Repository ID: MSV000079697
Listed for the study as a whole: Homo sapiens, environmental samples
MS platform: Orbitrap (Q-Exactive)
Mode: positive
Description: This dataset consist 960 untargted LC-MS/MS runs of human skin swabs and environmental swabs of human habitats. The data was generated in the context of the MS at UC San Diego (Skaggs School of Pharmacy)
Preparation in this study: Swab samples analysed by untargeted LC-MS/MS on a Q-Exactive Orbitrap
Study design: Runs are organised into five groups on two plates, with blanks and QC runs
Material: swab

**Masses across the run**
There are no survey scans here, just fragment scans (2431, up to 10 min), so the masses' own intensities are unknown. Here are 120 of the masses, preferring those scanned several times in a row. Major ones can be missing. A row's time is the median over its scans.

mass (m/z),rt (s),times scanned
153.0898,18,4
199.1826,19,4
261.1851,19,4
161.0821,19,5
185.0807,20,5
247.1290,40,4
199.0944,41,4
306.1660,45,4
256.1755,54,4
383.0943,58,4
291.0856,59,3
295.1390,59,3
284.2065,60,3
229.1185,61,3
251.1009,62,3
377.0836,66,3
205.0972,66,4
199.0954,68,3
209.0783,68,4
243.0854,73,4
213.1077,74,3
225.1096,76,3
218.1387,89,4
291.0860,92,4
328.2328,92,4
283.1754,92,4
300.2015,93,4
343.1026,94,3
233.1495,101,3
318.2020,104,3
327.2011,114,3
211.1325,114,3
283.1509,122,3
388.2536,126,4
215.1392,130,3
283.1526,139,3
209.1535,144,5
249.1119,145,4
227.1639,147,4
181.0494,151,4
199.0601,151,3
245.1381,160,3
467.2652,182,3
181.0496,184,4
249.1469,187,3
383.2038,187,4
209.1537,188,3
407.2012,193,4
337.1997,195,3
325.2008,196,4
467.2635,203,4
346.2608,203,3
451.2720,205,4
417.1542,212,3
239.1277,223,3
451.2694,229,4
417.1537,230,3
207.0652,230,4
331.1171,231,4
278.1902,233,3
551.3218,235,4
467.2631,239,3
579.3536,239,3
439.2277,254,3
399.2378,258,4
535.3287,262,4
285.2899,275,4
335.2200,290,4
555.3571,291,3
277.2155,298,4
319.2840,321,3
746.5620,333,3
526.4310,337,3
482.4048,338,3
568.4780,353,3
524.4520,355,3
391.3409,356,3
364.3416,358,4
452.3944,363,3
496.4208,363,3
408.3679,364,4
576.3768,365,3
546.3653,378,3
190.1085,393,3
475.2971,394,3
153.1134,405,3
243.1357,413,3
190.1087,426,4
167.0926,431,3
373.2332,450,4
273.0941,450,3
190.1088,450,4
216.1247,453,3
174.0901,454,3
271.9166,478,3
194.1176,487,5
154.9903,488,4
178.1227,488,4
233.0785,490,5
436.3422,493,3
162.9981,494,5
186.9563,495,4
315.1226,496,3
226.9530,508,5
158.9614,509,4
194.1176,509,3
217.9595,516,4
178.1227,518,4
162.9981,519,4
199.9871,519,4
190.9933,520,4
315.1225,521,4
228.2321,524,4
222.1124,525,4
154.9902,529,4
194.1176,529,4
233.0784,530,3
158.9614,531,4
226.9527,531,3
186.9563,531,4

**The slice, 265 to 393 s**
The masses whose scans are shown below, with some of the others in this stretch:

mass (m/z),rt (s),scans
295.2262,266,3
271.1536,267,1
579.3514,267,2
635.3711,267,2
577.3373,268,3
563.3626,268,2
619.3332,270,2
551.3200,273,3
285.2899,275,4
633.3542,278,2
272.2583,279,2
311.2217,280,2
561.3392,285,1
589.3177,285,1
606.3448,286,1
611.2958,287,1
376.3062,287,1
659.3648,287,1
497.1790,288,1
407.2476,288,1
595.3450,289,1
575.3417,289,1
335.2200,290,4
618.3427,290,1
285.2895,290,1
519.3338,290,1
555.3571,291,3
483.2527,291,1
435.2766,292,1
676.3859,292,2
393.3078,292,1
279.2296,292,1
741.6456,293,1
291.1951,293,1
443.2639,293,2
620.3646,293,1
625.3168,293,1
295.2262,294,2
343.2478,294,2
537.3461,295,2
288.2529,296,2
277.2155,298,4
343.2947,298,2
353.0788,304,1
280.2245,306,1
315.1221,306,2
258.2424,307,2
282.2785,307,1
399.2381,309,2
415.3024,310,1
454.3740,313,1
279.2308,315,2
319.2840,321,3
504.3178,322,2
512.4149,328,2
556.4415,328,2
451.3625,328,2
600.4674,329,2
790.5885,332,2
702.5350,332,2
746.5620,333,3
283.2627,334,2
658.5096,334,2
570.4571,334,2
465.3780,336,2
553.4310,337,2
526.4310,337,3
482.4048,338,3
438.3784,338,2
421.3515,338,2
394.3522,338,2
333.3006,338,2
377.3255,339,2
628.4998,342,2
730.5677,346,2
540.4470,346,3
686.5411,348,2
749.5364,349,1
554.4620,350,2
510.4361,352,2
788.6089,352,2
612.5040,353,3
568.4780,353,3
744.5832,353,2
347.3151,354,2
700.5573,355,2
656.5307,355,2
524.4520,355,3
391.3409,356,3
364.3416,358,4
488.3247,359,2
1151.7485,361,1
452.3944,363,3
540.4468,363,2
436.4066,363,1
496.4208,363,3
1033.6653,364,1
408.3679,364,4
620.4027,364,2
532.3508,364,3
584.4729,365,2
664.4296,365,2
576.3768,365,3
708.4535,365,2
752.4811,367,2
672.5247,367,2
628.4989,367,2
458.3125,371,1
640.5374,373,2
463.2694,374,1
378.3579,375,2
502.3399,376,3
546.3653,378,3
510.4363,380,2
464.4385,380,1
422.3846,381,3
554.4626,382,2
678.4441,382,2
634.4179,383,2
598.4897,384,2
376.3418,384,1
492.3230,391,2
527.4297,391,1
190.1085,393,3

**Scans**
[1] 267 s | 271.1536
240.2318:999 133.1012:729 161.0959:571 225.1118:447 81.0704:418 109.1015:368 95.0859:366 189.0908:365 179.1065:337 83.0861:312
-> Likely formula C14H22O5 ([M+H]+, ion C14H23O5+). Estimated probability 0.77.
Peaks: 225.1118 C12H17O4+ | 189.0908 C12H13O2+ | 179.1065 C11H15O2+ | 161.0959 C11H13O+ | 133.1012 C10H13+ | 109.1015 C8H13+ | 95.0859 C7H11+ | 83.0861 C6H11+ | 81.0704 C6H9+

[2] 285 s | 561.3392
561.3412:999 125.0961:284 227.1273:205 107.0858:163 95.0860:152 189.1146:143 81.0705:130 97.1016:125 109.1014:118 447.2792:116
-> Likely formula C30H50O8 ([M+Na]+, ion C30H50NaO8+). A better scan would help confirm this. Estimated probability 0.75.
Peaks: 561.3412 precursor | 227.1273 C12H19O4+ | 125.0961 C8H13O+ | 109.1014 C8H13+ | 107.0858 C8H11+ | 97.1016 C7H13+ | 95.0860 C7H11+ | 81.0705 C6H9+

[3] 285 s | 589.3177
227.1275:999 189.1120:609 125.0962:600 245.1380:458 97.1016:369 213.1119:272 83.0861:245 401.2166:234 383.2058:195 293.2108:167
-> Tentative composition C29H49O12+.
Peaks: 401.2166 C20H33O8+ | 383.2058 C20H31O7+ | 293.2108 C18H29O3+ | 245.1380 C12H21O5+ | 227.1275 C12H19O4+ | 213.1119 C11H17O4+ | 189.1120 C9H17O4+ | 125.0962 C8H13O+ | 97.1016 C7H13+ | 83.0861 C6H11+

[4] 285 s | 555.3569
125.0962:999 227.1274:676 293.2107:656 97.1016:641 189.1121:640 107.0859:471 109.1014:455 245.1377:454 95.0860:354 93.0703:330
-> Tentative formulas, best first: C27H57O7P2+ 0.74. If right, neutral C27H56O7P2, [M+H]+. Under C27H57O7P2+: assigned ions: 293.2107 C18H29O3+, 227.1274 C12H19O4+, 189.1121 C9H17O4+, 125.0962 C8H13O+, 109.1014 C8H13+, 107.0859 C8H11+, 97.1016 C7H13+, 95.0860 C7H11+, 93.0703 C7H9+.

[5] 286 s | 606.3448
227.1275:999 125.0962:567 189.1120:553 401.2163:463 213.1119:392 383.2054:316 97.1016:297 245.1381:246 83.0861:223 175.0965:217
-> Tentative composition C29H52NO12+.
Peaks: 401.2163 C20H33O8+ | 383.2054 C20H31O7+ | 245.1381 C12H21O5+ | 227.1275 C12H19O4+ | 213.1119 C11H17O4+ | 189.1120 C9H17O4+ | 175.0965 C8H15O4+ | 125.0962 C8H13O+ | 97.1016 C7H13+ | 83.0861 C6H11+

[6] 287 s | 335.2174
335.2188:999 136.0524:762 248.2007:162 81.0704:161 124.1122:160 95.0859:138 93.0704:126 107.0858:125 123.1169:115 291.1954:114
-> Tentative composition C18H32NaO4+. A better scan would help confirm this. Estimated probability 0.79.
Peaks: 335.2188 precursor | 136.0524 C8H8O2+• | 123.1169 C9H15+ | 107.0858 C8H11+ | 95.0859 C7H11+ | 93.0704 C7H9+ | 81.0704 C6H9+

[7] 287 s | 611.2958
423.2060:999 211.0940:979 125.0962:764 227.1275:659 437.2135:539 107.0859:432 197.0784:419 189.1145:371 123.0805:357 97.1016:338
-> Small ions: 125.0962 C8H13O+, 107.0859 C8H11+, 97.1016 C7H13+.

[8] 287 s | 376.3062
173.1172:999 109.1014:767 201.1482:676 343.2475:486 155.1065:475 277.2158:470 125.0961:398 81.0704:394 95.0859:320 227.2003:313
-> Likely formula C20H38O5 ([M+NH4]+, ion C20H42NO5+). A better scan would help confirm this. Estimated probability 0.79.
Peaks: 277.2158 C18H29O2+ | 227.2003 C14H27O2+ | 201.1482 C11H21O3+ | 173.1172 C9H17O3+ | 155.1065 C9H15O2+ | 125.0961 C8H13O+ | 109.1014 C8H13+ | 95.0859 C7H11+ | 81.0704 C6H9+

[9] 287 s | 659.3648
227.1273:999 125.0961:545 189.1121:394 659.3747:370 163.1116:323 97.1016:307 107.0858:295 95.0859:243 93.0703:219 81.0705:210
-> Small ions: 107.0858 C8H11+, 97.1016 C7H13+, 95.0859 C7H11+, 93.0703 C7H9+, 81.0705 C6H9+. Tentative formulas, best first: C33H55O13+ 0.45.

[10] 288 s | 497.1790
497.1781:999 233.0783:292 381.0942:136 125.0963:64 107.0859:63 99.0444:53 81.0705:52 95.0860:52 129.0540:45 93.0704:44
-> Small ions: 125.0963 C8H13O+, 107.0859 C8H11+, 99.0444 C5H7O2+, 95.0860 C7H11+, 93.0704 C7H9+, 81.0705 C6H9+.

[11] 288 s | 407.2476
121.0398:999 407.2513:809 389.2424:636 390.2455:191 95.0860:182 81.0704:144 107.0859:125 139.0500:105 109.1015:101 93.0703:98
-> Small ions: 139.0500 C6H7N2O2+, 109.1015 C8H13+, 107.0859 C8H11+, 95.0860 C7H11+, 93.0703 C7H9+, 81.0704 C6H9+.

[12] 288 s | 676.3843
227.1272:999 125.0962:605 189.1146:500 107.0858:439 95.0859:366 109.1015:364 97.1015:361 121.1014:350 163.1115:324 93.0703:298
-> Small ions: 125.0962 C8H13O+, 121.1014 C9H13+, 109.1015 C8H13+, 107.0858 C8H11+, 97.1015 C7H13+, 95.0859 C7H11+, 93.0703 C7H9+. Tentative formulas, best first: C40H54NO8+ 0.28.

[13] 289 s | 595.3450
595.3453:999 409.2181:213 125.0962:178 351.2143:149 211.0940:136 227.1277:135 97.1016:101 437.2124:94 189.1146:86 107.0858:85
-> Tentative composition C30H52NaO10+.
Peaks: 595.3453 precursor | 437.2124 C21H34NaO8+ | 409.2181 C20H34NaO7+ | 351.2143 C18H32NaO5+ | 227.1277 C12H19O4+ | 211.0940 C9H16NaO4+ | 125.0962 C8H13O+ | 107.0858 C8H11+ | 97.1016 C7H13+

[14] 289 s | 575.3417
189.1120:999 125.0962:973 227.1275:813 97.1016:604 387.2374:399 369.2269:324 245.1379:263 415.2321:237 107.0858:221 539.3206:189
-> Tentative composition C29H51O11+.
Peaks: 539.3206 C29H47O9+ | 415.2321 C21H35O8+ | 387.2374 C20H35O7+ | 369.2269 C20H33O6+ | 245.1379 C12H21O5+ | 227.1275 C12H19O4+ | 189.1120 C9H17O4+ | 125.0962 C8H13O+ | 107.0858 C8H11+ | 97.1016 C7H13+

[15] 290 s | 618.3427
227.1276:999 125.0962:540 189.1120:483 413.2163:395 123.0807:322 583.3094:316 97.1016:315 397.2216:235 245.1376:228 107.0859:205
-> Small ions: 125.0962 C8H13O+, 107.0859 C8H11+, 97.1016 C7H13+.

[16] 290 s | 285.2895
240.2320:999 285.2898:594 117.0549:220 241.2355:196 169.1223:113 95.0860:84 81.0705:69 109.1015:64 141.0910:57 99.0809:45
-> Likely N-[3-(Dimethylamino)propyl]dodecanamide, CCCCCCCCCCCC(=O)NCCCN(C)C or a close isomer (C17H36N2O, [M+H]+). Estimated probability 0.82.
Peaks: 285.2898 precursor | 240.2320 C15H30NO+ | 109.1015 C8H13+ | 99.0809 C6H11O+ | 95.0860 C7H11+ | 81.0705 C6H9+

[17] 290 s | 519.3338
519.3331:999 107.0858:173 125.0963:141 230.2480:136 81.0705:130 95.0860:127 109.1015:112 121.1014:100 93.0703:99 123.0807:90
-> Tentative composition C30H47O7+. A better scan would help confirm this. Estimated probability 0.51.
Peaks: 519.3331 precursor | 125.0963 C8H13O+ | 121.1014 C9H13+ | 109.1015 C8H13+ | 107.0858 C8H11+ | 95.0860 C7H11+ | 93.0703 C7H9+ | 81.0705 C6H9+
Structure candidates for C30H46O7 [M+H]+, most likely first: Cucurbitacin F, CC(C)(O)C=CC(=O)C(C)(O)C1C(O)CC2(C)C3CC=C4C(CC(O)C(O)C4(C)C)C3(C)C(=O)CC12C 12% | none of these 88%

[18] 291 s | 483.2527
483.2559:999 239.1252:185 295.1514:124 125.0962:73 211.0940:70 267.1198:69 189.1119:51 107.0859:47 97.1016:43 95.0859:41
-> Tentative composition C23H40NaO9+. Estimated probability 0.59.
Peaks: 483.2559 precursor | 295.1514 C14H24NaO5+ | 267.1198 C12H20NaO5+ | 239.1252 C11H20NaO4+ | 211.0940 C9H16NaO4+ | 189.1119 C9H17O4+ | 125.0962 C8H13O+ | 107.0859 C8H11+ | 97.1016 C7H13+ | 95.0859 C7H11+

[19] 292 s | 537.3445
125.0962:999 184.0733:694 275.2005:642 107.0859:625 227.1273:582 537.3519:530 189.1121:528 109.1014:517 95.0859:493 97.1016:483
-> Small ions: 125.0962 C8H13O+, 109.1014 C8H13+, 107.0859 C8H11+, 97.1016 C7H13+, 95.0859 C7H11+. Tentative formulas, best first: C30H49O8+ 0.15. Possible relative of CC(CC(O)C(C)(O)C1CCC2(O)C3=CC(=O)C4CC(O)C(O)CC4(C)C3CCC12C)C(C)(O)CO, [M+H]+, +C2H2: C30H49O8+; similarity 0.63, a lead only.

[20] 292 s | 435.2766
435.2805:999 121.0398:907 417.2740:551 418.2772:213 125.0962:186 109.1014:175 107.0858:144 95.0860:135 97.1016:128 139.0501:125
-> Small ions: 139.0501 C6H7N2O2+, 109.1014 C8H13+, 107.0858 C8H11+, 97.1016 C7H13+, 95.0860 C7H11+.

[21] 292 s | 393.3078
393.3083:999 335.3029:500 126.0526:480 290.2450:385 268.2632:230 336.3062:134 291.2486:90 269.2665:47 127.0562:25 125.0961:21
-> Likely Myristamidopropyl betaine, CCCCCCCCCCCCCC(=O)NCCC[N+](C)(C)CC(=O)[O-] or a close isomer (C21H42N2O3, [M+Na]+). Estimated probability 0.71. Likely class: Carboxylic acids and derivatives.
Peaks: 393.3083 precursor | 335.3029 C19H40N2NaO+ | 290.2450 C17H33NNaO+ | 268.2632 C17H34NO+ | 126.0526 C4H9NNaO2+ | 125.0961 C8H13O+

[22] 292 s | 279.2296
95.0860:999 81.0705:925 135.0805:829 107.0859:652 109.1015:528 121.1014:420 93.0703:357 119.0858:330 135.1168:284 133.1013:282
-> Tentative formulas, best first: C16H32NaO2+ 0.12.

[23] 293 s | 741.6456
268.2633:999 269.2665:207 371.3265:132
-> Tentative composition C42H85N4O6+. Estimated probability 0.81.
Peaks: 371.3265 C21H43N2O3+ | 268.2633 C17H34NO+

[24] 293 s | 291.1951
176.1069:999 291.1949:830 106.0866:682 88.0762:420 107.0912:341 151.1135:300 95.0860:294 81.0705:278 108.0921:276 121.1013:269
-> Ion formula C18H27O3+; adduct and structure open. A better scan would help confirm this.

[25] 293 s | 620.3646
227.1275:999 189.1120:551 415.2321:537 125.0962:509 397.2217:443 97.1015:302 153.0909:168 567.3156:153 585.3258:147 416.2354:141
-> Tentative composition C30H54NO12+.
Peaks: 585.3258 C30H49O11+ | 567.3156 C30H47O10+ | 415.2321 C21H35O8+ | 397.2217 C21H33O7+ | 227.1275 C12H19O4+ | 189.1120 C9H17O4+ | 153.0909 C9H13O2+ | 125.0962 C8H13O+ | 97.1015 C7H13+

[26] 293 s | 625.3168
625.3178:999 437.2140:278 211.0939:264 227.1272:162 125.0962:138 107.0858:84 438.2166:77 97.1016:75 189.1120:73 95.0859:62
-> Tentative composition C30H50NaO12+.
Peaks: 625.3178 precursor | 437.2140 C21H34NaO8+ | 227.1272 C12H19O4+ | 211.0939 C9H16NaO4+ | 189.1120 C9H17O4+ | 125.0962 C8H13O+ | 107.0858 C8H11+ | 97.1016 C7H13+ | 95.0859 C7H11+

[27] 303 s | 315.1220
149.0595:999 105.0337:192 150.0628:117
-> Likely Diethylene glycol dibenzoate, O=C(OCCOCCOC(=O)c1ccccc1)c1ccccc1 or a close isomer (C18H18O5, [M+H]+). Estimated probability 0.89.
Peaks: 149.0595 C9H9O2+ | 105.0337 C7H5O+
Structure candidates for C18H18O5 [M+H]+, most likely first: Diethylene glycol dibenzoate, O=C(OCCOCCOC(=O)c1ccccc1)c1ccccc1 42% | none of these 58%

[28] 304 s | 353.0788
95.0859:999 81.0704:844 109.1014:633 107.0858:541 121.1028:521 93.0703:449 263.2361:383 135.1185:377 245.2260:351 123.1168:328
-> Elutes with scan 27, and together they fit one molecule, C18H18O5, as [M+H]+ there and [M+K]+ here. [M+K]+ of C18H18O5; best candidate, uncertain: Diethylene glycol dibenzoate, O=C(OCCOCCOC(=O)c1ccccc1)c1ccccc1. Another ion of the same compound would help confirm this. Estimated probability 0.68.
Peaks: 109.1014 C8H13+ | 107.0858 C8H11+ | 95.0859 C7H11+ | 93.0703 C7H9+ | 81.0704 C6H9+

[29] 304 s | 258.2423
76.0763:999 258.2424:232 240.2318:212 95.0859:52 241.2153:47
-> [M+H]+ of Lauric isopropanolamide (C15H31NO2); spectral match. CCCCCCCCCCCC(=O)NCC(C)O Chain, branch and double-bond positions are not determined. Belongs to Lipids and lipid-like molecules > Fatty Acyls.
Peaks: 258.2424 precursor | 241.2153 C15H29O2+ | 240.2318 C15H30NO+ | 95.0859 C7H11+ | 76.0763 C3H10NO+

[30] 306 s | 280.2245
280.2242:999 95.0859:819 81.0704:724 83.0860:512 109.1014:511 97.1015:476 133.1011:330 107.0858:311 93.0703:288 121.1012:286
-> Appears at about the same time as scan 29, and the two masses fit one molecule, C15H31NO2, as [M+H]+ there and [M+Na]+ here. A weak lead: FA 12:0 amide of isopropanolamine, C15H31NO2, [M+Na]+. Another ion of the same compound would help confirm this. Estimated probability 0.70.
Peaks: 280.2242 precursor | 133.1011 C10H13+ | 121.1012 C9H13+ | 109.1014 C8H13+ | 107.0858 C8H11+ | 97.1015 C7H13+ | 95.0859 C7H11+ | 93.0703 C7H9+ | 83.0860 C6H11+ | 81.0704 C6H9+

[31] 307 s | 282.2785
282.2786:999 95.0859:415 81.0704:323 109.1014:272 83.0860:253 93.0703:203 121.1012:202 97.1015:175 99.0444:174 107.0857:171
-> Tentative composition C18H36NO+. Estimated probability 0.88.
Peaks: 282.2786 precursor | 121.1012 C9H13+ | 109.1014 C8H13+ | 107.0857 C8H11+ | 97.1015 C7H13+ | 95.0859 C7H11+ | 93.0703 C7H9+ | 83.0860 C6H11+ | 81.0704 C6H9+

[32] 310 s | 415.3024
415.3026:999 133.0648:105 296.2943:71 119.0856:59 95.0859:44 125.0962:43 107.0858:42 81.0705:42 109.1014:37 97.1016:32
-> Tentatively 2-[2-[2-[2-(2-undecoxyethoxy)ethoxy]ethoxy]ethoxy]ethanol, CCCCCCCCCCCOCCOCCOCCOCCOCCO or a related isomer (C21H44O6, [M+Na]+). Estimated probability 0.54. Likely class: Organooxygen compounds. Another ion of the same compound would help confirm this.
Peaks: 415.3026 precursor | 133.0648 C9H9O+ | 125.0962 C8H13O+ | 119.0856 C9H11+ | 109.1014 C8H13+ | 107.0858 C8H11+ | 97.1016 C7H13+ | 95.0859 C7H11+ | 81.0705 C6H9+

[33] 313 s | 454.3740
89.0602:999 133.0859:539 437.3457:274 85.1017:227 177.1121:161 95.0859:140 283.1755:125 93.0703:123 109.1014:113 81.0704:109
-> Tentatively CCCCCCCCCCCOCCOCCOCCOCCOCCOCCO or a related isomer (C23H48O7, [M+NH4]+). Estimated probability 0.60. Likely class: Organooxygen compounds.
Peaks: 437.3457 C23H49O7+ | 283.1755 C12H27O7+ | 177.1121 C8H17O4+ | 133.0859 C6H13O3+ | 109.1014 C8H13+ | 95.0859 C7H11+ | 93.0703 C7H9+ | 89.0602 C4H9O2+ | 85.1017 C6H13+ | 81.0704 C6H9+

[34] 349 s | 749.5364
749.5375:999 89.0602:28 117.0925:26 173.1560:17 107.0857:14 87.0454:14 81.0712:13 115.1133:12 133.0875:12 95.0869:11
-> Tentative composition C38H78NaO12+. Another ion of the same compound would help confirm this.

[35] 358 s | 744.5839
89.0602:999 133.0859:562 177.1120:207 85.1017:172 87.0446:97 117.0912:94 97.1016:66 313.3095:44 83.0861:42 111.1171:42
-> Tentatively CCCCCCCCCCCCCCCCOCCOCCOCCOCCOCCOCCOCCOCCOCCOCCOCCO or a related isomer (C38H78O12, [M+NH4]+). Estimated probability 0.62. Likely class: Organooxygen compounds.
Peaks: 313.3095 C20H41O2+ | 177.1120 C8H17O4+ | 133.0859 C6H13O3+ | 117.0912 C6H13O2+ | 111.1171 C8H15+ | 97.1016 C7H13+ | 89.0602 C4H9O2+ | 87.0446 C4H7O2+ | 85.1017 C6H13+ | 83.0861 C6H11+

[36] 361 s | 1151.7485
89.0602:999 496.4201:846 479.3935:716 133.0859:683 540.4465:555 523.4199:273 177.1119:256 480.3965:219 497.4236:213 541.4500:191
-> Small ions: 89.0602 C4H9O2+.

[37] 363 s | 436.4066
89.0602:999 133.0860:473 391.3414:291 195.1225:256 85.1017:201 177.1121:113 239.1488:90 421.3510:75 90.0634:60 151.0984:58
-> Small ions: 89.0602 C4H9O2+, 85.1017 C6H13+.

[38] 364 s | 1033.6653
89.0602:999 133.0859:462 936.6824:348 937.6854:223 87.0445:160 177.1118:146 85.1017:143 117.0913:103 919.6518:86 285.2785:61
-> Small ions: 117.0913 C6H13O2+, 89.0602 C4H9O2+, 87.0445 C4H7O2+, 85.1017 C6H13+.

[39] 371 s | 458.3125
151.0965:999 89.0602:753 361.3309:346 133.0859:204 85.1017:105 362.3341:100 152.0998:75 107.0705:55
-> Likely 2-[2-(2-pentadecoxyethoxy)ethoxy]ethyl hydrogen sulfate, CCCCCCCCCCCCCCCOCCOCCOCCOS(=O)(=O)O or a close isomer (C21H44O7S, [M+NH4]+). Estimated probability 0.71. Likely class: Organic sulfuric acids and derivatives.
Peaks: 361.3309 C21H45O4+ | 151.0965 C6H15O4+ | 133.0859 C6H13O3+ | 107.0705 C4H11O3+ | 89.0602 C4H9O2+ | 85.1017 C6H13+

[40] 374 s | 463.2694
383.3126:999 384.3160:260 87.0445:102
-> Elutes with scan 39, and the two masses fit one molecule, C21H44O7S, as [M+NH4]+ there and [M+Na]+ here. Tentatively 2-[2-(2-pentadecoxyethoxy)ethoxy]ethyl hydrogen sulfate, CCCCCCCCCCCCCCCOCCOCCOCCOS(=O)(=O)O or a related isomer (C21H44O7S, [M+Na]+). Estimated probability 0.70. Likely class: Organic sulfuric acids and derivatives.
Peaks: 383.3126 C21H44NaO4+ | 87.0445 C4H7O2+

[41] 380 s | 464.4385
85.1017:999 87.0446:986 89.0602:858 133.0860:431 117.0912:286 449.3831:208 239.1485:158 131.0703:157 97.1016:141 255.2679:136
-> Small ions: 117.0912 C6H13O2+, 97.1016 C7H13+, 89.0602 C4H9O2+, 87.0446 C4H7O2+, 85.1017 C6H13+.

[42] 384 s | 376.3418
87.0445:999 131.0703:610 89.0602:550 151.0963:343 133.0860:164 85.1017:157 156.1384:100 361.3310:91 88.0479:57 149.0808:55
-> Likely formula C21H42O4 ([M+NH4]+, ion C21H46NO4+). Estimated probability 0.83.
Peaks: 156.1384 C9H18NO+ | 151.0963 C6H15O4+ | 149.0808 C6H13O4+ | 131.0703 C6H11O3+ | 87.0445 C4H7O2+ | 85.1017 C6H13+
Structure candidates for C21H42O4 [M+NH4]+, most likely first: 2-(2-pentadecoxyethoxy)ethyl acetate, CCCCCCCCCCCCCCCOCCOCCOC(C)=O 34% | none of these 66%

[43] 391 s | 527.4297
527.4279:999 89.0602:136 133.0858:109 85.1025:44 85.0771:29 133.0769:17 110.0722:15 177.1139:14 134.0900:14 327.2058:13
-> Tentative composition C29H60NaO6+. Another ion of the same compound would help confirm this. Estimated probability 0.72.

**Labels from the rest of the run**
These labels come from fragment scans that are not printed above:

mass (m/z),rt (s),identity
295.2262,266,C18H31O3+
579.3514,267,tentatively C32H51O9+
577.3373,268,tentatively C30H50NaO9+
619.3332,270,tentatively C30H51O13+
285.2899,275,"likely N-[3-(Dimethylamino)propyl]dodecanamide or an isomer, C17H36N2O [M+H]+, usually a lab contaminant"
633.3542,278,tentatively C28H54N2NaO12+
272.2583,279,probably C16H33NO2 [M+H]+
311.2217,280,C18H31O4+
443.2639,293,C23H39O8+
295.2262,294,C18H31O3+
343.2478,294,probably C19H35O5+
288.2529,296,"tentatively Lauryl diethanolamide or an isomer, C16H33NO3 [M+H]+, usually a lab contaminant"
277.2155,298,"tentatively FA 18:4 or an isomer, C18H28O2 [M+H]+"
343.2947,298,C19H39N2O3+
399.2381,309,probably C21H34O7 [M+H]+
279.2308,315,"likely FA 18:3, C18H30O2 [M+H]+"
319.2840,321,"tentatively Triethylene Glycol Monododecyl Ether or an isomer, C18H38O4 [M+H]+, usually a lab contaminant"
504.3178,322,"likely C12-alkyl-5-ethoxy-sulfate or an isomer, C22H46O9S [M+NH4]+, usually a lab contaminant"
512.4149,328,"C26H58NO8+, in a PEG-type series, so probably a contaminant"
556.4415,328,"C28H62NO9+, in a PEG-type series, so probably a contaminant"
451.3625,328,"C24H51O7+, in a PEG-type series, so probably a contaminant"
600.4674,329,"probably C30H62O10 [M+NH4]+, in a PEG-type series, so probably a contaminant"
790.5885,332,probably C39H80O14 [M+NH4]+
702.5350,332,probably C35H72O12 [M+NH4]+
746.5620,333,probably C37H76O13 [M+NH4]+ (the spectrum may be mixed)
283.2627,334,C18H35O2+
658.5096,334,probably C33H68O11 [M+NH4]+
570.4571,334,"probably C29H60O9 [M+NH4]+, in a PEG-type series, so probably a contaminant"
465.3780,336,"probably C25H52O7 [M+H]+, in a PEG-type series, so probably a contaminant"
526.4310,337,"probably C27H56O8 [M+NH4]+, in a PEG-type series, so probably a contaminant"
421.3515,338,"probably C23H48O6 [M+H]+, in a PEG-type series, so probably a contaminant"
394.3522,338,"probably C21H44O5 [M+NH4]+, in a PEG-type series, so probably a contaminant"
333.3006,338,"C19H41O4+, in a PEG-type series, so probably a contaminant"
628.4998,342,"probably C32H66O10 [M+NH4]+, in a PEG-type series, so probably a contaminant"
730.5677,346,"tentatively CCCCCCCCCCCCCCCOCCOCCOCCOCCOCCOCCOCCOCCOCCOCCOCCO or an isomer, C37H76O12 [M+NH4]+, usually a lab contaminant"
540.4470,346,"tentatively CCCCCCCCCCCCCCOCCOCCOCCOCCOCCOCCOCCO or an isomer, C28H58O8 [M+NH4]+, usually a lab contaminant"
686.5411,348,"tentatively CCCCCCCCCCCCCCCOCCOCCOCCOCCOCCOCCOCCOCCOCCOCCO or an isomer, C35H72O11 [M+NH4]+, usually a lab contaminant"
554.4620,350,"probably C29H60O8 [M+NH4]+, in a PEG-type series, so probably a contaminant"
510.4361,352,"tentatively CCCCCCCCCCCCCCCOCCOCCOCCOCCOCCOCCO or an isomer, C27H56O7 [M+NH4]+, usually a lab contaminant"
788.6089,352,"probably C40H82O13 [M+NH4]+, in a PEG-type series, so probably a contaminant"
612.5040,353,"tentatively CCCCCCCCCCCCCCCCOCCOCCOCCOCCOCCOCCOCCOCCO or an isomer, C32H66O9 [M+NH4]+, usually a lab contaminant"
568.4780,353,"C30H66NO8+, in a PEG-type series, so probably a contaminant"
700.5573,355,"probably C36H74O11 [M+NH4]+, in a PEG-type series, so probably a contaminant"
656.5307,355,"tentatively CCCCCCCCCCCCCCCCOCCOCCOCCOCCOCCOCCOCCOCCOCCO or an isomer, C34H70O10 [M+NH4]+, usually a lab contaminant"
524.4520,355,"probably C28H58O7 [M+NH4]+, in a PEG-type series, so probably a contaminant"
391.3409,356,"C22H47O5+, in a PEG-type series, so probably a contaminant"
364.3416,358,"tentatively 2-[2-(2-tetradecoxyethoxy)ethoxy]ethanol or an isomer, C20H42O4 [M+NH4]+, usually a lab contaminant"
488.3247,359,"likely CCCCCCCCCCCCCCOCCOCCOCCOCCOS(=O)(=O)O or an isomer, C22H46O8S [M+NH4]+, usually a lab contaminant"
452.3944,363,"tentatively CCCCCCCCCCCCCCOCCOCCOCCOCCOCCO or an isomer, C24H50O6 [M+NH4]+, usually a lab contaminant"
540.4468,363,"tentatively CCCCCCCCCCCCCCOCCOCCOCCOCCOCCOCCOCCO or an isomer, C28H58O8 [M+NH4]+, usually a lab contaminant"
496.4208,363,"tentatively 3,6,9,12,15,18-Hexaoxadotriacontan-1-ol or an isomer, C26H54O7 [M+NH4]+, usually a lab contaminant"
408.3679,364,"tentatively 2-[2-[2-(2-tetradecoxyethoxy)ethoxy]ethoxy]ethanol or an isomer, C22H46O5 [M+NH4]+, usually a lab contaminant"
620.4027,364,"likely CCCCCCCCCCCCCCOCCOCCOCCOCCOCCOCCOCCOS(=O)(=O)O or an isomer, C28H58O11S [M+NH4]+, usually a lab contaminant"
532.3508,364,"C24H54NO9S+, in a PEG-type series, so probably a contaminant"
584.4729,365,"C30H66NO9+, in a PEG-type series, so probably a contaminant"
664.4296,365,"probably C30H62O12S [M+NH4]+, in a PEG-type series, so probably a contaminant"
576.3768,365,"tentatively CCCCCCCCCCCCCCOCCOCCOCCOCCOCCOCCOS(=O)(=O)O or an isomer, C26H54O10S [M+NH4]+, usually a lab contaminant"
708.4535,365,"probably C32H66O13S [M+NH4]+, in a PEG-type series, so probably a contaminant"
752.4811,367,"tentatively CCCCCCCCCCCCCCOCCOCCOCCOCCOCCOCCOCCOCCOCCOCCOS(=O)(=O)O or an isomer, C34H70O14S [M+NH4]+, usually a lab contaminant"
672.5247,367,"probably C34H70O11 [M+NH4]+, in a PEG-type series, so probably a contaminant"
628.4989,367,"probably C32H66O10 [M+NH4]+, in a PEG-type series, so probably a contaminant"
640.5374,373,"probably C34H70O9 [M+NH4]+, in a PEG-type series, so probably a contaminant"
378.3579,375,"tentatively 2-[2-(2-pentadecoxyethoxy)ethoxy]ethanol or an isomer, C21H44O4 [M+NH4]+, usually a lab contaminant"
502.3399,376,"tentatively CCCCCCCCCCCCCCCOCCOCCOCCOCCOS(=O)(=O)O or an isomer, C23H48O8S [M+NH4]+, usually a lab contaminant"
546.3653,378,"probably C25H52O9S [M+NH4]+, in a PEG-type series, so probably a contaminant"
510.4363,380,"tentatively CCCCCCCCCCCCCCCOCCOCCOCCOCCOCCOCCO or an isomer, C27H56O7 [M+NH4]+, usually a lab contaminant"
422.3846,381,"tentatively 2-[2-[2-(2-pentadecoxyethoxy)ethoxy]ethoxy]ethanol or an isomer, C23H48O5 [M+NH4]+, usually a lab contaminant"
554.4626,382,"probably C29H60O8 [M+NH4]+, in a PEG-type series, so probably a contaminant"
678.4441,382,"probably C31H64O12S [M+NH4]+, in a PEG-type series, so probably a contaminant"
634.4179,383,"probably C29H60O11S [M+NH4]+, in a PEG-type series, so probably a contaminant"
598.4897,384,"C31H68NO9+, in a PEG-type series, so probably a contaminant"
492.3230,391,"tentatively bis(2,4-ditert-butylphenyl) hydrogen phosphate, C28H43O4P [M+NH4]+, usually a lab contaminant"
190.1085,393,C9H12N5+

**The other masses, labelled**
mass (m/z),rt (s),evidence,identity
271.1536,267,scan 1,probably C14H22O5 [M+H]+
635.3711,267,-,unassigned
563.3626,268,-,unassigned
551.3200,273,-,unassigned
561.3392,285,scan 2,probably C30H50O8 [M+Na]+
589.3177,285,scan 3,tentatively C29H49O12+
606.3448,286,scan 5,tentatively C29H52NO12+
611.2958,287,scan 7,unassigned
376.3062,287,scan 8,probably C20H38O5 [M+NH4]+
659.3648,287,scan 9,unassigned
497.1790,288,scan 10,unassigned
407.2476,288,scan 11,unassigned
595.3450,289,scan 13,tentatively C30H52NaO10+
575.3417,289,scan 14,tentatively C29H51O11+
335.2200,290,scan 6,tentatively C18H32NaO4+
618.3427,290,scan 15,unassigned
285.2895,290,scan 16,"likely N-[3-(Dimethylamino)propyl]dodecanamide or an isomer, C17H36N2O [M+H]+, usually a lab contaminant"
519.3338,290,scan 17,tentatively C30H47O7+
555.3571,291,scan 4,unassigned
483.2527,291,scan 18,tentatively C23H40NaO9+
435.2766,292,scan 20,unassigned
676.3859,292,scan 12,unassigned
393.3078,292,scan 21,"likely Myristamidopropyl betaine or an isomer, C21H42N2O3 [M+Na]+, usually a lab contaminant"
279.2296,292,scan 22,unassigned
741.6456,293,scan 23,tentatively C42H85N4O6+
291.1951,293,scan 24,probably C18H27O3+
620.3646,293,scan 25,tentatively C30H54NO12+
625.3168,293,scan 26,tentatively C30H50NaO12+
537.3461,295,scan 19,unassigned
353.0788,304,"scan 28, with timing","probably [M+K]+ of the molecule that gives 315.1221 (likely Diethylene glycol dibenzoate or an isomer), usually a lab contaminant"
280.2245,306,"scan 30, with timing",probably [M+Na]+ of the molecule that gives 258.2424 (putatively Lauric isopropanolamide or an isomer)
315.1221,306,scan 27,"likely Diethylene glycol dibenzoate or an isomer, C18H18O5 [M+H]+, usually a lab contaminant"
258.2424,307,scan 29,"putatively Lauric isopropanolamide or an isomer, C15H31NO2 [M+H]+"
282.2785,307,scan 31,tentatively C18H36NO+
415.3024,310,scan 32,"tentatively 2-[2-[2-[2-(2-undecoxyethoxy)ethoxy]ethoxy]ethoxy]ethanol or an isomer, C21H44O6 [M+Na]+, usually a lab contaminant"
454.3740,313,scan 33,"tentatively CCCCCCCCCCCOCCOCCOCCOCCOCCOCCO or an isomer, C23H48O7 [M+NH4]+, usually a lab contaminant"
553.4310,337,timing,"probably [M+H]+ of the molecule that gives 570.4571 (C29H60O9), in a PEG-type series, so probably a contaminant"
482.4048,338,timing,"probably [M+NH4]+ of the molecule that gives 465.3780 (C25H52O7), in a PEG-type series, so probably a contaminant"
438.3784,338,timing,"probably [M+NH4]+ of the molecule that gives 421.3515 (C23H48O6), in a PEG-type series, so probably a contaminant"
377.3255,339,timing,"probably [M+H]+ of the molecule that gives 394.3522 (C21H44O5), in a PEG-type series, so probably a contaminant"
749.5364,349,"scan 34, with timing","probably [M+Na]+ of the molecule that gives 744.5832 (C38H78O12), usually a lab contaminant"
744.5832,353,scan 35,"tentatively CCCCCCCCCCCCCCCCOCCOCCOCCOCCOCCOCCOCCOCCOCCOCCOCCO or an isomer, C38H78O12 [M+NH4]+, usually a lab contaminant"
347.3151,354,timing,"probably [M+H]+ of the molecule that gives 364.3416 (tentatively 2-[2-(2-tetradecoxyethoxy)ethoxy]ethanol or an isomer), usually a lab contaminant"
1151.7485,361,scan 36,unassigned
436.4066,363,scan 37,unassigned
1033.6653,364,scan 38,unassigned
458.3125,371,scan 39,"likely 2-[2-(2-pentadecoxyethoxy)ethoxy]ethyl hydrogen sulfate or an isomer, C21H44O7S [M+NH4]+, usually a lab contaminant"
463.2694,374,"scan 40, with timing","probably [M+Na]+ of the molecule that gives 458.3125 (C21H44O7S), usually a lab contaminant"
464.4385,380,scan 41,unassigned
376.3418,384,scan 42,probably C21H42O4 [M+NH4]+
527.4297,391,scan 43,tentatively C29H60NaO6+

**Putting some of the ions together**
- At 306 s, 2 masses probably come from one molecule, likely Diethylene glycol dibenzoate or an isomer (C18H18O5), usually a lab contaminant: 315.1221 [M+H]+ and 353.0788 [M+K]+.
- At 307 s, 2 masses probably come from one molecule, putatively Lauric isopropanolamide or an isomer (C15H31NO2): 258.2424 [M+H]+ and 280.2245 [M+Na]+.
- At 334 s, 2 masses probably come from one molecule, C29H60O9, in a PEG-type series, so probably a contaminant: 570.4571 [M+NH4]+ and 553.4310 [M+H]+.
- At 336 s, 2 masses probably come from one molecule, C25H52O7, in a PEG-type series, so probably a contaminant: 465.3780 [M+H]+ and 482.4048 [M+NH4]+.
- At 338 s, 2 masses probably come from one molecule, C23H48O6, in a PEG-type series, so probably a contaminant: 421.3515 [M+H]+ and 438.3784 [M+NH4]+.
- At 338 s, 2 masses probably come from one molecule, C21H44O5, in a PEG-type series, so probably a contaminant: 394.3522 [M+NH4]+ and 377.3255 [M+H]+.
- At 353 s, 2 masses probably come from one molecule, tentatively CCCCCCCCCCCCCCCCOCCOCCOCCOCCOCCOCCOCCOCCOCCOCCOCCO or an isomer (C38H78O12), usually a lab contaminant: 744.5832 [M+NH4]+ and 749.5364 [M+Na]+.
- At 358 s, 2 masses probably come from one molecule, tentatively 2-[2-(2-tetradecoxyethoxy)ethoxy]ethanol or an isomer (C20H42O4), usually a lab contaminant: 364.3416 [M+NH4]+ and 347.3151 [M+H]+.
- At 371 s, 2 masses probably come from one molecule, likely 2-[2-(2-pentadecoxyethoxy)ethoxy]ethyl hydrogen sulfate or an isomer (C21H44O7S), usually a lab contaminant: 458.3125 [M+NH4]+ and 463.2694 [M+Na]+.